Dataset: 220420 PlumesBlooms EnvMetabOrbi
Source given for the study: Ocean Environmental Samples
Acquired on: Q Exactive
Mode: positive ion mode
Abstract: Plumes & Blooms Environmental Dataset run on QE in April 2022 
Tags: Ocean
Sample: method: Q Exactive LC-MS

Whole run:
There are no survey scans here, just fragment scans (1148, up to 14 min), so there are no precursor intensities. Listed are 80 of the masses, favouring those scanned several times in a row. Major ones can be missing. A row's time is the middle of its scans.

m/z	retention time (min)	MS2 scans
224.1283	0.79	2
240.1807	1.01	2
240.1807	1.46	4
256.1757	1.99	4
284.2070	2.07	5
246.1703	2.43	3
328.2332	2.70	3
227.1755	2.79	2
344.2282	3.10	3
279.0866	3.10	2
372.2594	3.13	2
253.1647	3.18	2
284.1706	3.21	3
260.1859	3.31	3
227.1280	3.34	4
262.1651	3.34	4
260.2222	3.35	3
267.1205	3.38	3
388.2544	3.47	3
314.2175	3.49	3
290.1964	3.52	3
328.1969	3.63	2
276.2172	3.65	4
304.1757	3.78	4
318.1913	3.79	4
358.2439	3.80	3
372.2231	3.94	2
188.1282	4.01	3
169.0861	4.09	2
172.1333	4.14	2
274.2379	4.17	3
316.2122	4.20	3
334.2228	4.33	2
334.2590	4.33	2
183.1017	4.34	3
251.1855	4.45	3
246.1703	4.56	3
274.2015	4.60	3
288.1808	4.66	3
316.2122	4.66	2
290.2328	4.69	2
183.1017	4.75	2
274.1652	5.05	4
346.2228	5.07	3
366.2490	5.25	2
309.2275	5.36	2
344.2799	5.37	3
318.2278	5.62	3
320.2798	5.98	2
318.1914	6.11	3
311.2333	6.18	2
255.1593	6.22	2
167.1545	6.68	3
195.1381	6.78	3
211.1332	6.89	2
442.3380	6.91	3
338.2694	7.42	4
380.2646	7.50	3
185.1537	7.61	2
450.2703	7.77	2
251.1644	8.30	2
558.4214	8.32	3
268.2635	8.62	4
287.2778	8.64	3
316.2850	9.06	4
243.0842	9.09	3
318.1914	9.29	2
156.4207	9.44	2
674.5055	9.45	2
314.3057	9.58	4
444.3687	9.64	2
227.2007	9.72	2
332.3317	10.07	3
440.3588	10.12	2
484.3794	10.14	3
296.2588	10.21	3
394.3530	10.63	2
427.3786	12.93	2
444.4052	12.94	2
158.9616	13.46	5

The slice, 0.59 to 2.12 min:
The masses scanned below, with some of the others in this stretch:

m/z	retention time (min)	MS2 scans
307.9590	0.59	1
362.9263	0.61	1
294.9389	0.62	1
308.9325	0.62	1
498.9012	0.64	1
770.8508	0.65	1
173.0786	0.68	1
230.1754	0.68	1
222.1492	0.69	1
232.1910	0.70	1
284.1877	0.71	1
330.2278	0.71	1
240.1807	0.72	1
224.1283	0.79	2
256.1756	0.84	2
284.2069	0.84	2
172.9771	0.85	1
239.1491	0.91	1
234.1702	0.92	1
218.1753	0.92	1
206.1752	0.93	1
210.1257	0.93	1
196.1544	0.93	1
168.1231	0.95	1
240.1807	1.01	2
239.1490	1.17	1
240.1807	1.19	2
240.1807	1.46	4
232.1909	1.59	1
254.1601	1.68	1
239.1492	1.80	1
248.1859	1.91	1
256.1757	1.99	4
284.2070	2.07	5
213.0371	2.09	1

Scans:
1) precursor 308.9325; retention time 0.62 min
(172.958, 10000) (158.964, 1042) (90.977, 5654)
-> Reads as inorganic or metal-containing ion. Confidence 0.80.

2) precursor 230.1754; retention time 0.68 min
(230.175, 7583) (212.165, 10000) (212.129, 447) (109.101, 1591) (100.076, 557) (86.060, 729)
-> The ion is C12H24NO3+. Confidence 0.98.
Fragment ions:
- 86.060: C4H8NO+ (C8H16O2 lost)
- 100.076: C5H10NO+ (C7H14O2 lost)
- 109.101: C8H13+ (C4H11NO3 lost)
- 212.165: C12H22NO2+ (H2O lost)
- 230.175: C12H24NO3+ (precursor)

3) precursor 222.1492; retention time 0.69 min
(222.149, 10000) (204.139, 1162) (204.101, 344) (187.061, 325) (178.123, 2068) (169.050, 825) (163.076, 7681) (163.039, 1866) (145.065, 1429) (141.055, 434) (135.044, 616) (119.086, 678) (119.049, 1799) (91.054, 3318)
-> The ion is C13H20NO2+. Confidence 1.00.
Fragment ions:
- 91.054: C7H7+ (C6H13NO2 lost)
- 119.049: C8H7O+ (C5H13NO lost)
- 119.086: C9H11+ (C4H9NO2 lost)
- 135.044: C8H7O2+ (C5H13N lost)
- 145.065: C10H9O+
- 163.076: C10H11O2+ (C3H9N lost)
- 178.123: C11H16NO+ (C2H4O lost)
- 204.139: C13H18NO+ (H2O lost)
- 222.149: C13H20NO2+ (precursor)

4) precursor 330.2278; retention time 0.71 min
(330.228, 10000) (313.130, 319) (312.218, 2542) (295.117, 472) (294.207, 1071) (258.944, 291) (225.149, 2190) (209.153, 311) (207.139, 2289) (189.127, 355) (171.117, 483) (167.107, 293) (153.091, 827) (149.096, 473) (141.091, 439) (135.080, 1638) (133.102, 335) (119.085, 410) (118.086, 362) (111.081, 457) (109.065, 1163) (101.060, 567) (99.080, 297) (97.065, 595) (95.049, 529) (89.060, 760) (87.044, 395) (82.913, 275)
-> Tentative composition C17H32NO5+. Confidence 0.73.
Fragment ions:
- 87.044: C4H7O2+
- 95.049: C6H7O+
- 97.065: C6H9O+
- 99.080: C6H11O+
- 101.060: C5H9O2+
- 109.065: C7H9O+
- 111.081: C7H11O+
- 118.086: C5H12NO2+
- 119.085: C9H11+
- 133.102: C10H13+
- 135.080: C9H11O+
- 141.091: C8H13O2+ (C9H19NO3 lost)
- 149.096: C10H13O+
- 153.091: C9H13O2+ (C8H19NO3 lost)
- 167.107: C10H15O2+ (C7H17NO3 lost)
- 171.117: C13H15+
- 209.153: C13H21O2+ (C4H11NO3 lost)
- 225.149: C13H21O3+ (C4H11NO2 lost)
- 294.207: C17H28NO3+ (2 H2O lost)
- 312.218: C17H30NO4+ (H2O lost)
- 330.228: C17H32NO5+ (precursor)

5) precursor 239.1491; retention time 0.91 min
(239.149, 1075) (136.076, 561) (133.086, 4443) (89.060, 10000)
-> The ion is C10H23O6+. Confidence 1.00. Likely class: Organooxygen compounds. Possibly formed in the source.
Fragment ions:
- 89.060: C4H9O2+ (C6H14O4 lost)
- 133.086: C6H13O3+ (C4H10O3 lost)
- 239.149: C10H23O6+ (precursor)

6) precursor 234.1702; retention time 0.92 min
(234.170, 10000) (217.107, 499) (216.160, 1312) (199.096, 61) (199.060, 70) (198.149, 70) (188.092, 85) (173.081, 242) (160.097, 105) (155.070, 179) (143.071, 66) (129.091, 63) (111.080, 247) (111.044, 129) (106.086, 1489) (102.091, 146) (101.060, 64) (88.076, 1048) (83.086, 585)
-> Ion C11H24NO4+, likely [M+H]+ of C11H23NO4; structure open. Confidence 0.77.
Fragment ions:
- 83.086: C6H11+ (C5H13NO4 lost)
- 88.076: C4H10NO+ (C7H14O3 lost)
- 101.060: C5H9O2+ (C6H15NO2 lost)
- 102.091: C5H12NO+ (C6H12O3 lost)
- 106.086: C4H12NO2+ (C7H12O2 lost)
- 111.044: C6H7O2+
- 111.080: C7H11O+
- 129.091: C7H13O2+ (C4H11NO2 lost)
- 160.097: C7H14NO3+ (C4H10O lost)
- 198.149: C11H20NO2+ (2 H2O lost)
- 216.160: C11H22NO3+ (H2O lost)
- 234.170: C11H24NO4+ (precursor)

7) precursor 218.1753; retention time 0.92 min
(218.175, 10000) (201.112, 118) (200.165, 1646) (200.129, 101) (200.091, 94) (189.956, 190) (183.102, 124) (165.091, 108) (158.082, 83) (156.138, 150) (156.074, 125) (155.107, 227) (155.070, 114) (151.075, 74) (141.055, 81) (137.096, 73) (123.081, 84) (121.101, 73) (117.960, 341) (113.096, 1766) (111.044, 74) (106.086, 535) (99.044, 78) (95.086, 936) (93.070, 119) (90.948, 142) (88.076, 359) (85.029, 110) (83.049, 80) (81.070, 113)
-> Ion C11H24NO3+, likely [M+H]+ of C11H23NO3; structure open. Confidence 0.82.
Fragment ions:
- 81.070: C6H9+
- 83.049: C5H7O+
- 85.029: C4H5O2+
- 88.076: C4H10NO+ (C7H14O2 lost)
- 93.070: C7H9+
- 95.086: C7H11+
- 99.044: C5H7O2+
- 106.086: C4H12NO2+ (C7H12O lost)
- 111.044: C6H7O2+
- 113.096: C7H13O+ (C4H11NO2 lost)
- 121.101: C9H13+
- 137.096: C9H13O+
- 155.107: C9H15O2+
- 156.138: C9H18NO+ (C2H6O2 lost)
- 200.165: C11H22NO2+ (H2O lost)
- 218.175: C11H24NO3+ (precursor)

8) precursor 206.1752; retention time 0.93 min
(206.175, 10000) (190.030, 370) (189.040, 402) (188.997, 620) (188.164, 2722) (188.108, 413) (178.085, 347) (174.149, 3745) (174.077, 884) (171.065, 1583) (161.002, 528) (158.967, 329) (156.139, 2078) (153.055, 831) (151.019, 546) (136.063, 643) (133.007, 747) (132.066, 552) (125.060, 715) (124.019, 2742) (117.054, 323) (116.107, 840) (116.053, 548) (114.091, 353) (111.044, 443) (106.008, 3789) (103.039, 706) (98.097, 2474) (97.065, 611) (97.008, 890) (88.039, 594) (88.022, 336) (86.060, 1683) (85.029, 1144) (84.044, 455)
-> Tentative composition C10H24NO3+. Confidence 0.57.
Fragment ions:
- 84.044: C4H6NO+
- 85.029: C4H5O2+
- 86.060: C4H8NO+
- 88.039: C3H6NO2+
- 97.065: C6H9O+
- 98.097: C6H12N+
- 103.039: C4H7O3+
- 116.107: C6H14NO+ (C4H10O2 lost)
- 156.139: C9H18NO+
- 174.149: C9H20NO2+ (CH4O lost)
- 188.164: C10H22NO2+ (H2O lost)
- 206.175: C10H24NO3+ (precursor)

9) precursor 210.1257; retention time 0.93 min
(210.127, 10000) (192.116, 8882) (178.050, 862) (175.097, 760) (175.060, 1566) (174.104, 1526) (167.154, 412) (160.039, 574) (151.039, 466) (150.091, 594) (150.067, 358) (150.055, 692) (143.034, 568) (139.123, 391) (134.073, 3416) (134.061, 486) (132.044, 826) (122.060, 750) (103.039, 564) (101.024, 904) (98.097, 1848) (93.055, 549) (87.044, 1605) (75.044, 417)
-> Neutral losses: H2O to 192.116, 2 H2O to 174.104. Small ions: 122.060 C7H8NO+, 98.097 C6H12N+, 87.044 C4H7O2+. Ranked ion formulas (unconfirmed): C8H21NO3P+ 0.86. The first would be C8H20NO3P as [M+H]+.

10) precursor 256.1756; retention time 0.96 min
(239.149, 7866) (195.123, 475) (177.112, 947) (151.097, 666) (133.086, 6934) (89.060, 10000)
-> [M+NH4]+ of C10H22O6: pentaethylene glycol, OCCOCCOCCOCCOCCO. Confidence 0.91. Likely class: Organooxygen compounds.
Fragment ions:
- 89.060: C4H9O2+ (piece *CCOCCO)
- 133.086: C6H13O3+ (piece *CCOCCOCCO)
- 151.097: C6H15O4+ (piece *OCCOCCOCCO)
- 177.112: C8H17O4+ (piece *CCOCCOCCOCCO)
- 195.123: C8H19O5+ (piece *OCCOCCOCCOCCO)
- 239.149: C10H23O6+ (NH3 lost)
Possible structures for C10H22O6 [M+NH4]+ (probability):
- pentaethylene glycol, OCCOCCOCCOCCOCCO: 0.91
- none of these: 0.09

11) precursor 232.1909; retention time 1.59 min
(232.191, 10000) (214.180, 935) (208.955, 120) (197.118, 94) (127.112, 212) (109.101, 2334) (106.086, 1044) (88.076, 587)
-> Level 3: related to the [M+H]+ ion of C8-homoserine lactone, CCCCCCCC(=O)NC1CCOC1=O, with +H4 (+4.0313 Da). Likely C12H25NO3, observed as [M+H]+. The scaffold is a hypothesis.
Fragment ions:
- 88.076: C4H10NO+ (C8H16O2 lost)
- 106.086: C4H12NO2+ (C8H14O lost)
- 109.101: C8H13+
- 127.112: C8H15O+ (C4H11NO2 lost)
- 214.180: C12H24NO2+ (H2O lost)
- 232.191: C12H26NO3+ (precursor)

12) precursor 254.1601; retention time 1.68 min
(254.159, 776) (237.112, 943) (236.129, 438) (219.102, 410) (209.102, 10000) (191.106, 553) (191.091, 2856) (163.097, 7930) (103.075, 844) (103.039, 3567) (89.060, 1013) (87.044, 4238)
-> The ion is C10H24NO6+. Confidence 0.98.
Fragment ions:
- 87.044: C4H7O2+
- 89.060: C4H9O2+ (C6H15NO4 lost)
- 103.039: C4H7O3+
- 103.075: C5H11O2+ (C5H13NO4 lost)
- 163.097: C7H15O4+ (C3H9NO2 lost)
- 191.091: C8H15O5+
- 209.102: C8H17O6+ (C2H7N lost)
- 254.159: C10H24NO6+ (precursor)

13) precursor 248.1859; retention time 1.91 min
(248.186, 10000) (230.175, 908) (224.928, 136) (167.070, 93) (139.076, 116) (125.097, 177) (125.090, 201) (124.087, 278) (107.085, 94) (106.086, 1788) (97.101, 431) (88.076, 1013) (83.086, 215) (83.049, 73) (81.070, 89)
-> Ion C12H26NO4+, likely [M+H]+ of C12H25NO4; structure open. Confidence 0.95. Likely class: Fatty Acyls.
Fragment ions:
- 81.070: C6H9+
- 83.049: C5H7O+
- 83.086: C6H11+ (C6H15NO4 lost)
- 88.076: C4H10NO+ (C8H16O3 lost)
- 97.101: C7H13+ (C5H13NO4 lost)
- 106.086: C4H12NO2+ (C8H14O2 lost)
- 107.085: C8H11+
- 125.097: C8H13O+
- 230.175: C12H24NO3+ (H2O lost)
- 248.186: C12H26NO4+ (precursor)
Possible structures for C12H25NO4 [M+H]+ (probability):
- O=C(CCCCCCCO)N(CCO)CCO (in silico): 0.10
- O=C(CCCCCCCO)OCCNCCO (in silico): 0.04
- none of these: 0.86

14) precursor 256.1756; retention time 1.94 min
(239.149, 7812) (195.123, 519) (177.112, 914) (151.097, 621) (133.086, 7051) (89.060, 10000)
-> [M+NH4]+ of C10H22O6: pentaethylene glycol, OCCOCCOCCOCCOCCO. Confidence 0.91. Likely class: Organooxygen compounds.
Fragment ions:
- 89.060: C4H9O2+ (piece *CCOCCO)
- 133.086: C6H13O3+ (piece *CCOCCOCCO)
- 151.097: C6H15O4+ (piece *OCCOCCOCCO)
- 177.112: C8H17O4+ (piece *CCOCCOCCOCCO)
- 195.123: C8H19O5+ (piece *OCCOCCOCCOCCO)
- 239.149: C10H23O6+ (NH3 lost)
Possible structures for C10H22O6 [M+NH4]+ (probability):
- pentaethylene glycol, OCCOCCOCCOCCOCCO: 0.91
- none of these: 0.09

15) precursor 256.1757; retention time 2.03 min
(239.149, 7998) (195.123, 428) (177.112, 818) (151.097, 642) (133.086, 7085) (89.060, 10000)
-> [M+NH4]+ of C10H22O6: pentaethylene glycol, OCCOCCOCCOCCOCCO. Confidence 0.91. Likely class: Organooxygen compounds.
Fragment ions:
- 89.060: C4H9O2+ (piece *CCOCCO)
- 133.086: C6H13O3+ (piece *CCOCCOCCO)
- 151.097: C6H15O4+ (piece *OCCOCCOCCO)
- 177.112: C8H17O4+ (piece *CCOCCOCCOCCO)
- 195.123: C8H19O5+ (piece *OCCOCCOCCOCCO)
- 239.149: C10H23O6+ (NH3 lost)
Possible structures for C10H22O6 [M+NH4]+ (probability):
- pentaethylene glycol, OCCOCCOCCOCCOCCO: 0.91
- none of these: 0.09

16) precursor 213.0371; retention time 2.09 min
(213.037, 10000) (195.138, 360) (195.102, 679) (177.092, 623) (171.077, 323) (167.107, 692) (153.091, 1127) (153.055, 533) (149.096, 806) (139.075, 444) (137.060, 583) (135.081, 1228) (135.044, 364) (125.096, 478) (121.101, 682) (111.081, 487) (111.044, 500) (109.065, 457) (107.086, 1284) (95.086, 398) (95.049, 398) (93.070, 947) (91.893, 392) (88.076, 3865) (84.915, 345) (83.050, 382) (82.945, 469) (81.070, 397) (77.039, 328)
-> Small ions: 111.044 C6H7O2+, 83.050 C5H7O+.

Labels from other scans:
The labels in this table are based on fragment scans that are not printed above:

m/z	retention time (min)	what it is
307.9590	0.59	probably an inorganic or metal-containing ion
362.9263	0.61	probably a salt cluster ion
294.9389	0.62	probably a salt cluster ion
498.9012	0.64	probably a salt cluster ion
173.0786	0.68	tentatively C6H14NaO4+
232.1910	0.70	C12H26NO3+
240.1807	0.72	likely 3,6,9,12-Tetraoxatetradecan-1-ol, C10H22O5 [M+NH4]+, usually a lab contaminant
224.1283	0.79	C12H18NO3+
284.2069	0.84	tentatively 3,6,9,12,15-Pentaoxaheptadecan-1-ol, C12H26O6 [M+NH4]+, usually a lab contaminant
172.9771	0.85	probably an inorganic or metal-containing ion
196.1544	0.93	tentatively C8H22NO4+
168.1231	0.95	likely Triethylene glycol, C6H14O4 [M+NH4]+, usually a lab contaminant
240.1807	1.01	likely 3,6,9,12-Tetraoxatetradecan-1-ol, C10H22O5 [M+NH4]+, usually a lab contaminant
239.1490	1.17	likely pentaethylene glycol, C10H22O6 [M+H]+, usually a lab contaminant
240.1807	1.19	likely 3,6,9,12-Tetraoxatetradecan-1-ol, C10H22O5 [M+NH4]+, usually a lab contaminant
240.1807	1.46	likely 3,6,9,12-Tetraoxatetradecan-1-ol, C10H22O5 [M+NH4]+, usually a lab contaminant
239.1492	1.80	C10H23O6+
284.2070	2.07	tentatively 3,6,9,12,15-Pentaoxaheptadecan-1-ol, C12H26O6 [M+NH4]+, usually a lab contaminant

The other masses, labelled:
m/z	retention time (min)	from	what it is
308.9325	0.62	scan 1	probably an inorganic or metal-containing ion
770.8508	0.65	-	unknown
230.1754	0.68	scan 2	C12H24NO3+
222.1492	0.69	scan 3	C13H20NO2+
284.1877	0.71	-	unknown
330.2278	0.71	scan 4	tentatively C17H32NO5+
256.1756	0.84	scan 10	pentaethylene glycol, C10H22O6 [M+NH4]+, usually a lab contaminant
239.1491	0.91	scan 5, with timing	probably [M+H]+ of the molecule that gives 256.1756 (pentaethylene glycol), usually a lab contaminant
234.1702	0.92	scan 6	probably C11H23NO4 [M+H]+
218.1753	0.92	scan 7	probably C11H23NO3 [M+H]+
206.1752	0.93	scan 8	tentatively C10H24NO3+
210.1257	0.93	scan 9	unknown
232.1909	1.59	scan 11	probably C12H25NO3 [M+H]+
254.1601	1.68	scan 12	C10H24NO6+
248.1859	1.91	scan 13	probably C12H25NO4 [M+H]+
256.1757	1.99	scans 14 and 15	pentaethylene glycol, C10H22O6 [M+NH4]+, usually a lab contaminant
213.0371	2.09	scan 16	unknown

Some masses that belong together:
- At 0.84 min, 2 masses probably come from one molecule, pentaethylene glycol (C10H22O6), usually a lab contaminant: 256.1756 [M+NH4]+ and 239.1491 [M+H]+.